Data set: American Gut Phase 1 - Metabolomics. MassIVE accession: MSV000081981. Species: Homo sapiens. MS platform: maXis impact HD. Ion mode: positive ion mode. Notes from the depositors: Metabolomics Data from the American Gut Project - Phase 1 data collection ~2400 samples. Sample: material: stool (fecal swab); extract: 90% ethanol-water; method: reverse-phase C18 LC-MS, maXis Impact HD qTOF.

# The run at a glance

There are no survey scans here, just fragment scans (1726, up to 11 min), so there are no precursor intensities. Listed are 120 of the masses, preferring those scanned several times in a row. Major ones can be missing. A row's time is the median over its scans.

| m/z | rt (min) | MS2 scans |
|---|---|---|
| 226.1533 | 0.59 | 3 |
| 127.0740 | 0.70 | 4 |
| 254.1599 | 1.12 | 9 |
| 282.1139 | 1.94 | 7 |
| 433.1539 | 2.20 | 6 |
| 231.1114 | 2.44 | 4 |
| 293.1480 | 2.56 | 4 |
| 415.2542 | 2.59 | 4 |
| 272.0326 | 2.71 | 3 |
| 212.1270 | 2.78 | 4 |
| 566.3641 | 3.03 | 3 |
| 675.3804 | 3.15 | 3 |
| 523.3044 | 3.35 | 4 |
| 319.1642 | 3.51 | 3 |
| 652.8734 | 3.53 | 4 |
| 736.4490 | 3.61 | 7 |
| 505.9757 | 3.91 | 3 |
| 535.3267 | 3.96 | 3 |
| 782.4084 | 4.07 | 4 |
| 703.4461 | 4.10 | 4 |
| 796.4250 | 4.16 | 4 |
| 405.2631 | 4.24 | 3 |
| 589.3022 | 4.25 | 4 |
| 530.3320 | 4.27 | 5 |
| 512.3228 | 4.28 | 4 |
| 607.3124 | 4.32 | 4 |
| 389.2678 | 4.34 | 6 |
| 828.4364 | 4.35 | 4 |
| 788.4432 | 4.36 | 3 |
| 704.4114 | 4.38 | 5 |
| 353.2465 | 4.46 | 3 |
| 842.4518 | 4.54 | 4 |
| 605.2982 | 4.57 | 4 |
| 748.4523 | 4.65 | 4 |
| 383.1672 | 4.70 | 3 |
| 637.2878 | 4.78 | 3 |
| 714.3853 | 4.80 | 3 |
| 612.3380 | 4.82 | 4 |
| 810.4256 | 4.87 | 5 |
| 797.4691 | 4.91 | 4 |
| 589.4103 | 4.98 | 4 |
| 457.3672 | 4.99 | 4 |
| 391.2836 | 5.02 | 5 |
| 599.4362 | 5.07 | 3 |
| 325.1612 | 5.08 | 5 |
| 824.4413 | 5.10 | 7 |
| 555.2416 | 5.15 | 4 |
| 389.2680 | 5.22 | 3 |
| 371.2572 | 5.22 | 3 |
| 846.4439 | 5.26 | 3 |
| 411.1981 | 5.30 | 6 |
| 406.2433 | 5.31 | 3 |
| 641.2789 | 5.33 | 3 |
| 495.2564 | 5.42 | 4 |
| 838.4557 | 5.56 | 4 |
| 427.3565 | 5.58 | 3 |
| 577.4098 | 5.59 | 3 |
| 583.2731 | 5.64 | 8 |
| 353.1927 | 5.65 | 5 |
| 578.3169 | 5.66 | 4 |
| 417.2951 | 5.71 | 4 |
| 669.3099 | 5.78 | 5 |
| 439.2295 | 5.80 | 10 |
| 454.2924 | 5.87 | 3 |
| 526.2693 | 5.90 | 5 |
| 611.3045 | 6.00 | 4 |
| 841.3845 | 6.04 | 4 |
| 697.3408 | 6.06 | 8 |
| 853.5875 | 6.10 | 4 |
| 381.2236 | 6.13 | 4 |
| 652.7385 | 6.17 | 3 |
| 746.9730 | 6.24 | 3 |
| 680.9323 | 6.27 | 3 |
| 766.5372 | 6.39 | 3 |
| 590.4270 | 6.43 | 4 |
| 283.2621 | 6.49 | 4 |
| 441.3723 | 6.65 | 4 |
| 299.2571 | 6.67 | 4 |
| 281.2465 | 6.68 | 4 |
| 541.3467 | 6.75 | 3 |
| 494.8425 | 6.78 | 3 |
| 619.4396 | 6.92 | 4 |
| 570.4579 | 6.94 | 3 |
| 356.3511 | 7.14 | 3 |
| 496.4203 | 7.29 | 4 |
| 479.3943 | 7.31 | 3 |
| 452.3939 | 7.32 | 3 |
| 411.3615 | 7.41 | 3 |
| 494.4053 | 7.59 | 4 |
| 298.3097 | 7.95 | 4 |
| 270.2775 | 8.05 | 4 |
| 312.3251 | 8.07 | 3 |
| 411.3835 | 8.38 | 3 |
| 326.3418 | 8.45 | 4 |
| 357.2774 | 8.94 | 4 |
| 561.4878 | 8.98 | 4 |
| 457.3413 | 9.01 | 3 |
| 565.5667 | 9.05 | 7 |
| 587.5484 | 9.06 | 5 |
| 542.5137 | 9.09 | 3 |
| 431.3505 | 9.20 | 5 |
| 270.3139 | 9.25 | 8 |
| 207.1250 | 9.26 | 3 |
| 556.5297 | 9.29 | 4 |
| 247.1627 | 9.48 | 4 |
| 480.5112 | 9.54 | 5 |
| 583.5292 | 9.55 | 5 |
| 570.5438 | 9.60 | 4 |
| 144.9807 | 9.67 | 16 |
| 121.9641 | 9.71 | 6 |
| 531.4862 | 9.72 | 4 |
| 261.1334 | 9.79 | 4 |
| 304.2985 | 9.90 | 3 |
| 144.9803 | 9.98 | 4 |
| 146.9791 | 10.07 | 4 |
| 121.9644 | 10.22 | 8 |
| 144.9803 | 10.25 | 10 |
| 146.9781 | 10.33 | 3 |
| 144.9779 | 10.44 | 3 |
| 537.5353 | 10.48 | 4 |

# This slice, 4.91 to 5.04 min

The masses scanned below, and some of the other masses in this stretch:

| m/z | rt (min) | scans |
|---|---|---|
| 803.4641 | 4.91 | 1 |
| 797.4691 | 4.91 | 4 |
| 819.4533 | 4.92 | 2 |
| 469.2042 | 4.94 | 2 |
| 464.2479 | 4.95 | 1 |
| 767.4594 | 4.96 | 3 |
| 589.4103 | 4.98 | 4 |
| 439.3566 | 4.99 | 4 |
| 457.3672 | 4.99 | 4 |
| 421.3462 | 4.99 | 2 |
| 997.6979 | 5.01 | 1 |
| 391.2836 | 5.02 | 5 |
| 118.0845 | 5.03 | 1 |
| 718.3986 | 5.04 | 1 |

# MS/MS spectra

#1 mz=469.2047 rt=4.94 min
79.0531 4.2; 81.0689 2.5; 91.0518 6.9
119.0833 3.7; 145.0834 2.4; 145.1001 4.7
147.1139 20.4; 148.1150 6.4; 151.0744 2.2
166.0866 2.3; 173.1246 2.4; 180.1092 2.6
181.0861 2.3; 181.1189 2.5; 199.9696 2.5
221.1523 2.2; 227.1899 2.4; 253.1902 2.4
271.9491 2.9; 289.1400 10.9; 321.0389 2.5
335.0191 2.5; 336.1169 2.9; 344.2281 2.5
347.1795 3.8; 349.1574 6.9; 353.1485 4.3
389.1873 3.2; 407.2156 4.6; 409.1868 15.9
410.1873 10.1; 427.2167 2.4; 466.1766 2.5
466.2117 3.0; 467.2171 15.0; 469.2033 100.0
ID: Best ion formula, uncertain: C21H34NaO10+.

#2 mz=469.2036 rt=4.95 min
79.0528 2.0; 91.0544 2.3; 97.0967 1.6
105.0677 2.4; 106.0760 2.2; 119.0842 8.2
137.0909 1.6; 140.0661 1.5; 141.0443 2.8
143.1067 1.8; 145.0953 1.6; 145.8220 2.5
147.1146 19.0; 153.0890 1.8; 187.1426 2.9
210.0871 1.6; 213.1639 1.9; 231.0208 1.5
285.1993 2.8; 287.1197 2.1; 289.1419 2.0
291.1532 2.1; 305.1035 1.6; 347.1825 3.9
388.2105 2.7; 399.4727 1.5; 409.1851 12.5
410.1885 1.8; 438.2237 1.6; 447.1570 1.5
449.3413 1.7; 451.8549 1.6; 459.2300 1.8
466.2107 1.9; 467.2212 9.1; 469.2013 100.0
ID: Best ion formula, uncertain: C21H34NaO10+.
Peak assignments:
  91.0544 C7H7+
  143.1067 C8H15O2+
  153.0890 C7H14NaO2+
  213.1639 C16H21+
  289.1419 C15H22NaO4+
  388.2105 C19H32O8+•
  409.1851 C21H29O8+
  469.2013 C21H34NaO10+ precursor

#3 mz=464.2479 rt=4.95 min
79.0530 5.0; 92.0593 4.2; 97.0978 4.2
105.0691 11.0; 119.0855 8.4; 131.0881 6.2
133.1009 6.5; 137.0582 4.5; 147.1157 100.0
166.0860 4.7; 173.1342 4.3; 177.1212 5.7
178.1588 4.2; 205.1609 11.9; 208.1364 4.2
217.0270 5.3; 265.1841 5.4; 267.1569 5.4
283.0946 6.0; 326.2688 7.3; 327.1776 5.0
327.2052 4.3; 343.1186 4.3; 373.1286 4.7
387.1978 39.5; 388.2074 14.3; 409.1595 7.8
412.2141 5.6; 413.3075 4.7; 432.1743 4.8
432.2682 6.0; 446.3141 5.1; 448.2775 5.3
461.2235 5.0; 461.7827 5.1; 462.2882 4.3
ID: Likely formula C21H34O10 ([M+NH4]+, ion C21H38NO10+). This scan alone may not settle the call.
Peak assignments:
  105.0691 C8H9+
  119.0855 C9H11+
  133.1009 C10H13+
  147.1157 C11H15+
  166.0860 C9H12NO2+
  178.1588 C12H20N+
  327.1776 C17H27O6+
  388.2074 C19H32O8+•

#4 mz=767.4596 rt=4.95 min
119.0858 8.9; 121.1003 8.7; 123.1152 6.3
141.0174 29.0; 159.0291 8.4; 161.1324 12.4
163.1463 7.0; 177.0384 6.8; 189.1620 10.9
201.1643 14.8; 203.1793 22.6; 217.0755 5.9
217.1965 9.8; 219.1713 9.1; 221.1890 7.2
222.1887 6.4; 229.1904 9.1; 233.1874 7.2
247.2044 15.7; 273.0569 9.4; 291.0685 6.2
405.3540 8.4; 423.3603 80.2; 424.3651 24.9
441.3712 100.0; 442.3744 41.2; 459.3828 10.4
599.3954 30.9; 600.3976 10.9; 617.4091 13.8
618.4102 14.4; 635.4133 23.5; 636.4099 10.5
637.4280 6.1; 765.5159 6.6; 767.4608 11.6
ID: [M+H]+ of C41H66O13; a weak lead is Soyasaponin IV, CC1(C)CC(O)C2(C)CCC3(C)C(=CCC4C5(C)CCC(OC6OC(C(=O)O)C(O)C(O)C6OC6OCC(O)C(O)C6O)C(C)(CO)C5CCC43C)C2C1 or something close to it.
Candidates for C41H66O13 [M+H]+, with the chance of each:
  Soyasaponin IV, CC1(C)CC(O)C2(C)CCC3(C)C(=CCC4C5(C)CCC(OC6OC(C(=O)O)C(O)C(O)C6OC6OCC(O)C(O)C6O)C(C)(CO)C5CCC43C)C2C1, p=0.16
  something else, p=0.84
Peak assignments:
  119.0858 C9H11+
  121.1003 C9H13+
  141.0174 C6H5O4+
  159.0291 C6H7O5+
  161.1324 C12H17+
  177.0384 C6H9O6+
  201.1643 C15H21+
  203.1793 C15H23+
  221.1890 C15H25O+
  247.2044 C17H27O+
  423.3603 C30H47O+
  441.3712 C30H49O2+
  459.3828 C30H51O3+
  617.4091 C29H61O13+
  618.4102 C36H58O8+•
  635.4133 C36H59O9+
  637.4280 C36H61O9+
  767.4608 C41H67O13+ precursor

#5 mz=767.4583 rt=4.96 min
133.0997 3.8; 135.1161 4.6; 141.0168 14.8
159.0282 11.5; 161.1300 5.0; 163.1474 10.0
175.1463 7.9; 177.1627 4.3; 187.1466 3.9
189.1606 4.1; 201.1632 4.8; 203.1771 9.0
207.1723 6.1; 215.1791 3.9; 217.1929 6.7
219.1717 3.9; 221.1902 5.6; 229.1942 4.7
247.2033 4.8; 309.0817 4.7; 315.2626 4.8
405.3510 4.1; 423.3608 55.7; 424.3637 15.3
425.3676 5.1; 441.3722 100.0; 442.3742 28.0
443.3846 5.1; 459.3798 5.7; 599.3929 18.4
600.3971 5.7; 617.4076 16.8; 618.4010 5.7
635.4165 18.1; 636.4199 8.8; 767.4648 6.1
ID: [M+H]+ of C41H66O13; a weak lead is Soyasaponin IV, CC1(C)CC(O)C2(C)CCC3(C)C(=CCC4C5(C)CCC(OC6OC(C(=O)O)C(O)C(O)C6OC6OCC(O)C(O)C6O)C(C)(CO)C5CCC43C)C2C1 or something close to it.
Candidates for C41H66O13 [M+H]+, with the chance of each:
  Soyasaponin IV, CC1(C)CC(O)C2(C)CCC3(C)C(=CCC4C5(C)CCC(OC6OC(C(=O)O)C(O)C(O)C6OC6OCC(O)C(O)C6O)C(C)(CO)C5CCC43C)C2C1, p=0.17
  something else, p=0.83
Peak assignments:
  135.1161 C10H15+
  159.0282 C6H7O5+
  163.1474 C12H19+
  177.1627 C13H21+
  201.1632 C15H21+
  221.1902 C15H25O+
  229.1942 C17H25+
  309.0817 C11H17O10+
  405.3510 C30H45+
  423.3608 C30H47O+
  441.3722 C30H49O2+
  459.3798 C30H51O3+
  599.3929 C36H55O7+
  617.4076 C29H61O13+
  635.4165 C36H59O9+
  767.4648 C41H67O13+ precursor

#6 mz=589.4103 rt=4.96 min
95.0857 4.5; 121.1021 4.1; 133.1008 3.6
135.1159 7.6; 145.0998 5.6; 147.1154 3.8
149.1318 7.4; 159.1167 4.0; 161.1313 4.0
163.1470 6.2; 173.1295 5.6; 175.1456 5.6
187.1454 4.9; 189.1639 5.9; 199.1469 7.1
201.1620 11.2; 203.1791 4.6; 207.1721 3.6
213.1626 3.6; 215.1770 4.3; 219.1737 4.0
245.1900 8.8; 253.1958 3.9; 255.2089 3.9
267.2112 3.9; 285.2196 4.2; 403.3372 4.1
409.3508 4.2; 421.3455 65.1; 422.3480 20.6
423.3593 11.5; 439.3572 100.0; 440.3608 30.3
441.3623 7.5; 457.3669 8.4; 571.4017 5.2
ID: Likely formula C35H56O7 ([M+H]+, ion C35H57O7+).
Peak assignments:
  95.0857 C7H11+
  135.1159 C10H15+
  149.1318 C11H17+
  161.1313 C12H17+
  163.1470 C12H19+
  189.1639 C14H21+
  199.1469 C15H19+
  203.1791 C15H23+
  245.1900 C17H25O+
  285.2196 C20H29O+
  421.3455 C30H45O+
  423.3593 C30H47O+
  439.3572 C30H47O2+
  457.3669 C30H49O3+
  571.4017 C35H55O6+ loss of H2O

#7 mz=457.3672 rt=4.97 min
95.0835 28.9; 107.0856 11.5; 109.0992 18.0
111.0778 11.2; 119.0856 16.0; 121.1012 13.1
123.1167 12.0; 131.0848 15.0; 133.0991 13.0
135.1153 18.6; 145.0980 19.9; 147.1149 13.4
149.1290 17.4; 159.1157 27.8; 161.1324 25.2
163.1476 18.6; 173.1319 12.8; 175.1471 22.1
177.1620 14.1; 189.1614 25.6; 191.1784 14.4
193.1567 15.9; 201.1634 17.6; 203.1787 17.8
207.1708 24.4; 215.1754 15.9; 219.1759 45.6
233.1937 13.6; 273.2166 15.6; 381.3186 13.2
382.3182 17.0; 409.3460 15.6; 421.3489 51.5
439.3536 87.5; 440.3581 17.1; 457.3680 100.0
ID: Ion formula C30H49O3+; adduct and structure open. This scan alone may not settle the call.

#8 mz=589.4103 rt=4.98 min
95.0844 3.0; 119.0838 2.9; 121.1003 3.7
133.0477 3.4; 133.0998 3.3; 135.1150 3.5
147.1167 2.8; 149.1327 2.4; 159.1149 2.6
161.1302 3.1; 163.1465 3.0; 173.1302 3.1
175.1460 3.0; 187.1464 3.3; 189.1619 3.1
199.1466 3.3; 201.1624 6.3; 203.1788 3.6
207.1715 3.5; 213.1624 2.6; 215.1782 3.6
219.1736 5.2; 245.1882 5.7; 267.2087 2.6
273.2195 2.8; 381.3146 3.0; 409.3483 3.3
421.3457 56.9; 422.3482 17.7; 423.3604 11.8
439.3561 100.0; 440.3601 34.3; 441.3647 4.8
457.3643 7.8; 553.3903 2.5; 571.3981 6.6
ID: Likely formula C35H56O7 ([M+H]+, ion C35H57O7+).
Peak assignments:
  201.1624 C15H21+
  219.1736 C15H23O+
  245.1882 C17H25O+
  421.3457 C30H45O+
  423.3604 C30H47O+
  439.3561 C30H47O2+
  457.3643 C30H49O3+
  571.3981 C35H55O6+ loss of H2O

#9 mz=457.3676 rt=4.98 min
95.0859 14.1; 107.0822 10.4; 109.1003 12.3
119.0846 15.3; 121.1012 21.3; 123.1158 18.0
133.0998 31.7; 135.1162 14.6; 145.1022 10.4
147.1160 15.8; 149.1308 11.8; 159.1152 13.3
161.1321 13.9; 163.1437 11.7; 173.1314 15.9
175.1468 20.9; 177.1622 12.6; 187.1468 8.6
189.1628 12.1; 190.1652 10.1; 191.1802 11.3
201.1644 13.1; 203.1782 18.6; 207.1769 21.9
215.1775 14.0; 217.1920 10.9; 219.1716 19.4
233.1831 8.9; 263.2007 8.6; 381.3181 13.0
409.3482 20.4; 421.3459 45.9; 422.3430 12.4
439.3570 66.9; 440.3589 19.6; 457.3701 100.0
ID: Ion formula C30H49O3+; adduct and structure open.
Peak assignments:
  95.0859 C7H11+
  109.1003 C8H13+
  119.0846 C9H11+
  121.1012 C9H13+
  123.1158 C9H15+
  135.1162 C10H15+
  147.1160 C11H15+
  161.1321 C12H17+
  173.1314 C13H17+
  175.1468 C13H19+
  187.1468 C14H19+
  189.1628 C14H21+
  191.1802 C14H23+
  201.1644 C15H21+
  203.1782 C15H23+
  263.2007 C17H27O2+
  409.3482 C29H45O+ loss of CH4O2
  421.3459 C30H45O+ loss of 2 H2O
  439.3570 C30H47O2+ loss of H2O
  457.3701 C30H49O3+ precursor

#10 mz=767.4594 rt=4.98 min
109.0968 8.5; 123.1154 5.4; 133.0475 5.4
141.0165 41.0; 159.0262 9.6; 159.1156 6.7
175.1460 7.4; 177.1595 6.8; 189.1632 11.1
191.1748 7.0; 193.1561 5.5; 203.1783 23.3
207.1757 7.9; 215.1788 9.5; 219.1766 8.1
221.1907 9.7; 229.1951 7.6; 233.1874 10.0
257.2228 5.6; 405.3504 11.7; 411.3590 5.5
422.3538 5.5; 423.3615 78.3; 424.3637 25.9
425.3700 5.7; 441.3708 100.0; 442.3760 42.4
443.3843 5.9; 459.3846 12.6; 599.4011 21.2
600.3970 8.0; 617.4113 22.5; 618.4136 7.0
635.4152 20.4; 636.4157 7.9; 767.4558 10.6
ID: [M+H]+ of C41H66O13; probably Soyasaponin IV, CC1(C)CC(O)C2(C)CCC3(C)C(=CCC4C5(C)CCC(OC6OC(C(=O)O)C(O)C(O)C6OC6OCC(O)C(O)C6O)C(C)(CO)C5CCC43C)C2C1 or a near isomer.
Candidates for C41H66O13 [M+H]+, with the chance of each:
  Soyasaponin IV, CC1(C)CC(O)C2(C)CCC3(C)C(=CCC4C5(C)CCC(OC6OC(C(=O)O)C(O)C(O)C6OC6OCC(O)C(O)C6O)C(C)(CO)C5CCC43C)C2C1, p=0.30
  CC1(C)CC(O)C2(C)CCC3(C)C(=CCC4C5(C)CCC(OC6OC(C(=O)O)C(O)C(O)C6OC6OC(CO)C(O)C6O)C(C)(CO)C5CCC43C)C2C1, p=0.05
  something else, p=0.65
Peak assignments:
  159.1156 C12H15+
  189.1632 C14H21+
  203.1783 C15H23+
  215.1788 C16H23+
  221.1907 C15H25O+
  229.1951 C17H25+
  405.3504 C30H45+
  411.3590 C29H47O+
  423.3615 C30H47O+
  441.3708 C30H49O2+
  459.3846 C30H51O3+
  599.4011 C29H59O12+
  617.4113 C29H61O13+
  635.4152 C36H59O9+
  767.4558 C41H67O13+ precursor

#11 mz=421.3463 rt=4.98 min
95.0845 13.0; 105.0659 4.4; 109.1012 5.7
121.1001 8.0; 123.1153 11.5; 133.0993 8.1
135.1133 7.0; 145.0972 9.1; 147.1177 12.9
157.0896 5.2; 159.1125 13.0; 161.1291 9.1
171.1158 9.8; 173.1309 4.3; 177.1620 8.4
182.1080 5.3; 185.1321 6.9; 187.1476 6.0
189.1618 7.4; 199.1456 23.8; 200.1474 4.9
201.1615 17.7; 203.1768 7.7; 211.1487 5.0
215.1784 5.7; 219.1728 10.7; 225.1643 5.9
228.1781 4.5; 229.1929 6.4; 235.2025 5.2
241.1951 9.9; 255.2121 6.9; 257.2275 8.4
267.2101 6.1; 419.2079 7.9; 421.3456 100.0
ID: Best ion formula, uncertain: C30H45O+.

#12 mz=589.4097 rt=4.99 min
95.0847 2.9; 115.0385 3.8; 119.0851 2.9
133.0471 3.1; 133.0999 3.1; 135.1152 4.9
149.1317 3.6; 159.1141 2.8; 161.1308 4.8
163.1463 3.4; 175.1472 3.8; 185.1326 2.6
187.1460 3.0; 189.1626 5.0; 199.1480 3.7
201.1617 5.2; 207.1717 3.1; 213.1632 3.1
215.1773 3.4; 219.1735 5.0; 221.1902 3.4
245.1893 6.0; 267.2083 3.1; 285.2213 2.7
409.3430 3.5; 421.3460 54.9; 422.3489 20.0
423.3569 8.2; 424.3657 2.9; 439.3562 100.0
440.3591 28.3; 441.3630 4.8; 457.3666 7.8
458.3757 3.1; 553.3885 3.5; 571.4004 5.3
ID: Likely formula C35H56O7 ([M+H]+, ion C35H57O7+).
Peak assignments:
  189.1626 C14H21+
  219.1735 C15H23O+
  245.1893 C17H25O+
  421.3460 C30H45O+
  439.3562 C30H47O2+
  457.3666 C30H49O3+
  571.4004 C35H55O6+ loss of H2O

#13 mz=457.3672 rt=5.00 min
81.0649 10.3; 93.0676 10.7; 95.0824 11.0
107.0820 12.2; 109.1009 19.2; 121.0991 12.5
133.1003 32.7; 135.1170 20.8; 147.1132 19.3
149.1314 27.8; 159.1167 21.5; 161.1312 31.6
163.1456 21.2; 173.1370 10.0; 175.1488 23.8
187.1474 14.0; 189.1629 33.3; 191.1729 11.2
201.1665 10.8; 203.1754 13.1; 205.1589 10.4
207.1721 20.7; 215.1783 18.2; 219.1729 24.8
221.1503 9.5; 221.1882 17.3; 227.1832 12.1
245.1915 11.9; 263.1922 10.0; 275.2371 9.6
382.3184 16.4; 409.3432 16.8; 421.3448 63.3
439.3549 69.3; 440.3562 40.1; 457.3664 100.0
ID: Ion formula C30H49O3+; adduct and structure open.
Peak assignments:
  109.1009 C8H13+
  133.1003 C10H13+
  135.1170 C10H15+
  149.1314 C11H17+
  159.1167 C12H15+
  161.1312 C12H17+
  175.1488 C13H19+
  187.1474 C14H19+
  189.1629 C14H21+
  205.1589 C14H21O+
  215.1783 C16H23+
  219.1729 C15H23O+
  275.2371 C19H31O+
  409.3432 C29H45O+ loss of CH4O2
  421.3448 C30H45O+ loss of 2 H2O
  439.3549 C30H47O2+ loss of H2O
  457.3664 C30H49O3+ precursor

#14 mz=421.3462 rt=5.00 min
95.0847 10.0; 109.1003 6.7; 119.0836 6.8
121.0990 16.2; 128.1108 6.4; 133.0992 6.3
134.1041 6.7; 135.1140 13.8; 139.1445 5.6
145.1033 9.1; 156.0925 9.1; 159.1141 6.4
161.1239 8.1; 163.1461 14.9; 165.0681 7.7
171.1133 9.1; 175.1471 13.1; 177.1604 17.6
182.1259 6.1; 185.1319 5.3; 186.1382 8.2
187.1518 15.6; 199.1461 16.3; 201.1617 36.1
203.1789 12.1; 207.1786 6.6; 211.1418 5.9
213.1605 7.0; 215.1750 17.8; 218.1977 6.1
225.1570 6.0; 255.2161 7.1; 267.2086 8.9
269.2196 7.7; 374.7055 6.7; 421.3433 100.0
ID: Best ion formula, uncertain: C30H45O+. Some main peaks are unassigned, so the spectrum may be mixed.

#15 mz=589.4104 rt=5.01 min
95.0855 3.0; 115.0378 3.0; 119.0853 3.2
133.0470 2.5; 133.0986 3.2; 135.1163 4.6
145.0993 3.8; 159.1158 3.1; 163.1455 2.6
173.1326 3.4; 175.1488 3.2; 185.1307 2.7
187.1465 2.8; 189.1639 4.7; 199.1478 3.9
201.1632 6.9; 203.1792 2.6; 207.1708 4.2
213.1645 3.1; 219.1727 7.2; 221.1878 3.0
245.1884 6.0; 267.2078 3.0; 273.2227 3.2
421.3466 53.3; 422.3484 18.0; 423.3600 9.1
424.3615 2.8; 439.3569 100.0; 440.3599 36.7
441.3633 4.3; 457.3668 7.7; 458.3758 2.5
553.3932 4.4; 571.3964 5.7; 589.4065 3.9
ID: Likely formula C35H56O7 ([M+H]+, ion C35H57O7+).
Peak assignments:
  135.1163 C10H15+
  189.1639 C14H21+
  201.1632 C15H21+
  219.1727 C15H23O+
  245.1884 C17H25O+
  421.3466 C30H45O+
  423.3600 C30H47O+
  439.3569 C30H47O2+
  457.3668 C30H49O3+
  571.3964 C35H55O6+ loss of H2O
  589.4065 C35H57O7+ precursor

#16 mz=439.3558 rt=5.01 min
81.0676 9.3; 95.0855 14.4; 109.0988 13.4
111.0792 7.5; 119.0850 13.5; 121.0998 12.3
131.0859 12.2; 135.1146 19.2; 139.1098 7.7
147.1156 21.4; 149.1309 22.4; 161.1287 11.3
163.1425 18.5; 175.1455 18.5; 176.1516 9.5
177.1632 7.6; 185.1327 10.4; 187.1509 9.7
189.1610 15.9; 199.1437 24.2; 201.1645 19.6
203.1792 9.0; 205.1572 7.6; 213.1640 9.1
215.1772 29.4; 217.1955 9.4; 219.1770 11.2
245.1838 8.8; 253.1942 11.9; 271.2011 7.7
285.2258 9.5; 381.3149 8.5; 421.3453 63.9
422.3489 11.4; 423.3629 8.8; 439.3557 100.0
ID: Best ion formula, uncertain: C30H47O2+. This ion alone may not settle the call.

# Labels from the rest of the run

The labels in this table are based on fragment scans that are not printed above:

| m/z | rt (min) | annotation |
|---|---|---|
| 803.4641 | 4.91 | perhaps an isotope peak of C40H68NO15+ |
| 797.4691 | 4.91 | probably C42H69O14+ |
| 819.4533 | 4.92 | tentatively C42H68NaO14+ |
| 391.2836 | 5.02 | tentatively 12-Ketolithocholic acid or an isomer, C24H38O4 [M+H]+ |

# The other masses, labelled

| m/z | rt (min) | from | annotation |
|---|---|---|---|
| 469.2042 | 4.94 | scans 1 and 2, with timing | probably [M+Na]+ of the molecule that gives 464.2479 (C21H34O10) |
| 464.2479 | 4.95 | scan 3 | probably C21H34O10 [M+NH4]+ |
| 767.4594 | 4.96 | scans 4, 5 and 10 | likely Soyasaponin IV or an isomer, C41H66O13 [M+H]+ |
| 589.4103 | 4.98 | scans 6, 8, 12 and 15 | probably C35H56O7 [M+H]+ |
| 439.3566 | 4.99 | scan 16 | tentatively C30H47O2+ |
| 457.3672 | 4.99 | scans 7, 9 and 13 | probably C30H49O3+ |
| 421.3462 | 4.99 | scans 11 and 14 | tentatively C30H45O+ |
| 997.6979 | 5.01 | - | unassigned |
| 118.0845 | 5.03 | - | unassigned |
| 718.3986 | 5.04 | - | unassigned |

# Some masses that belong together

- At 4.95 min, 2 masses probably come from one molecule, C21H34O10: 464.2479 [M+NH4]+ and 469.2042 [M+Na]+.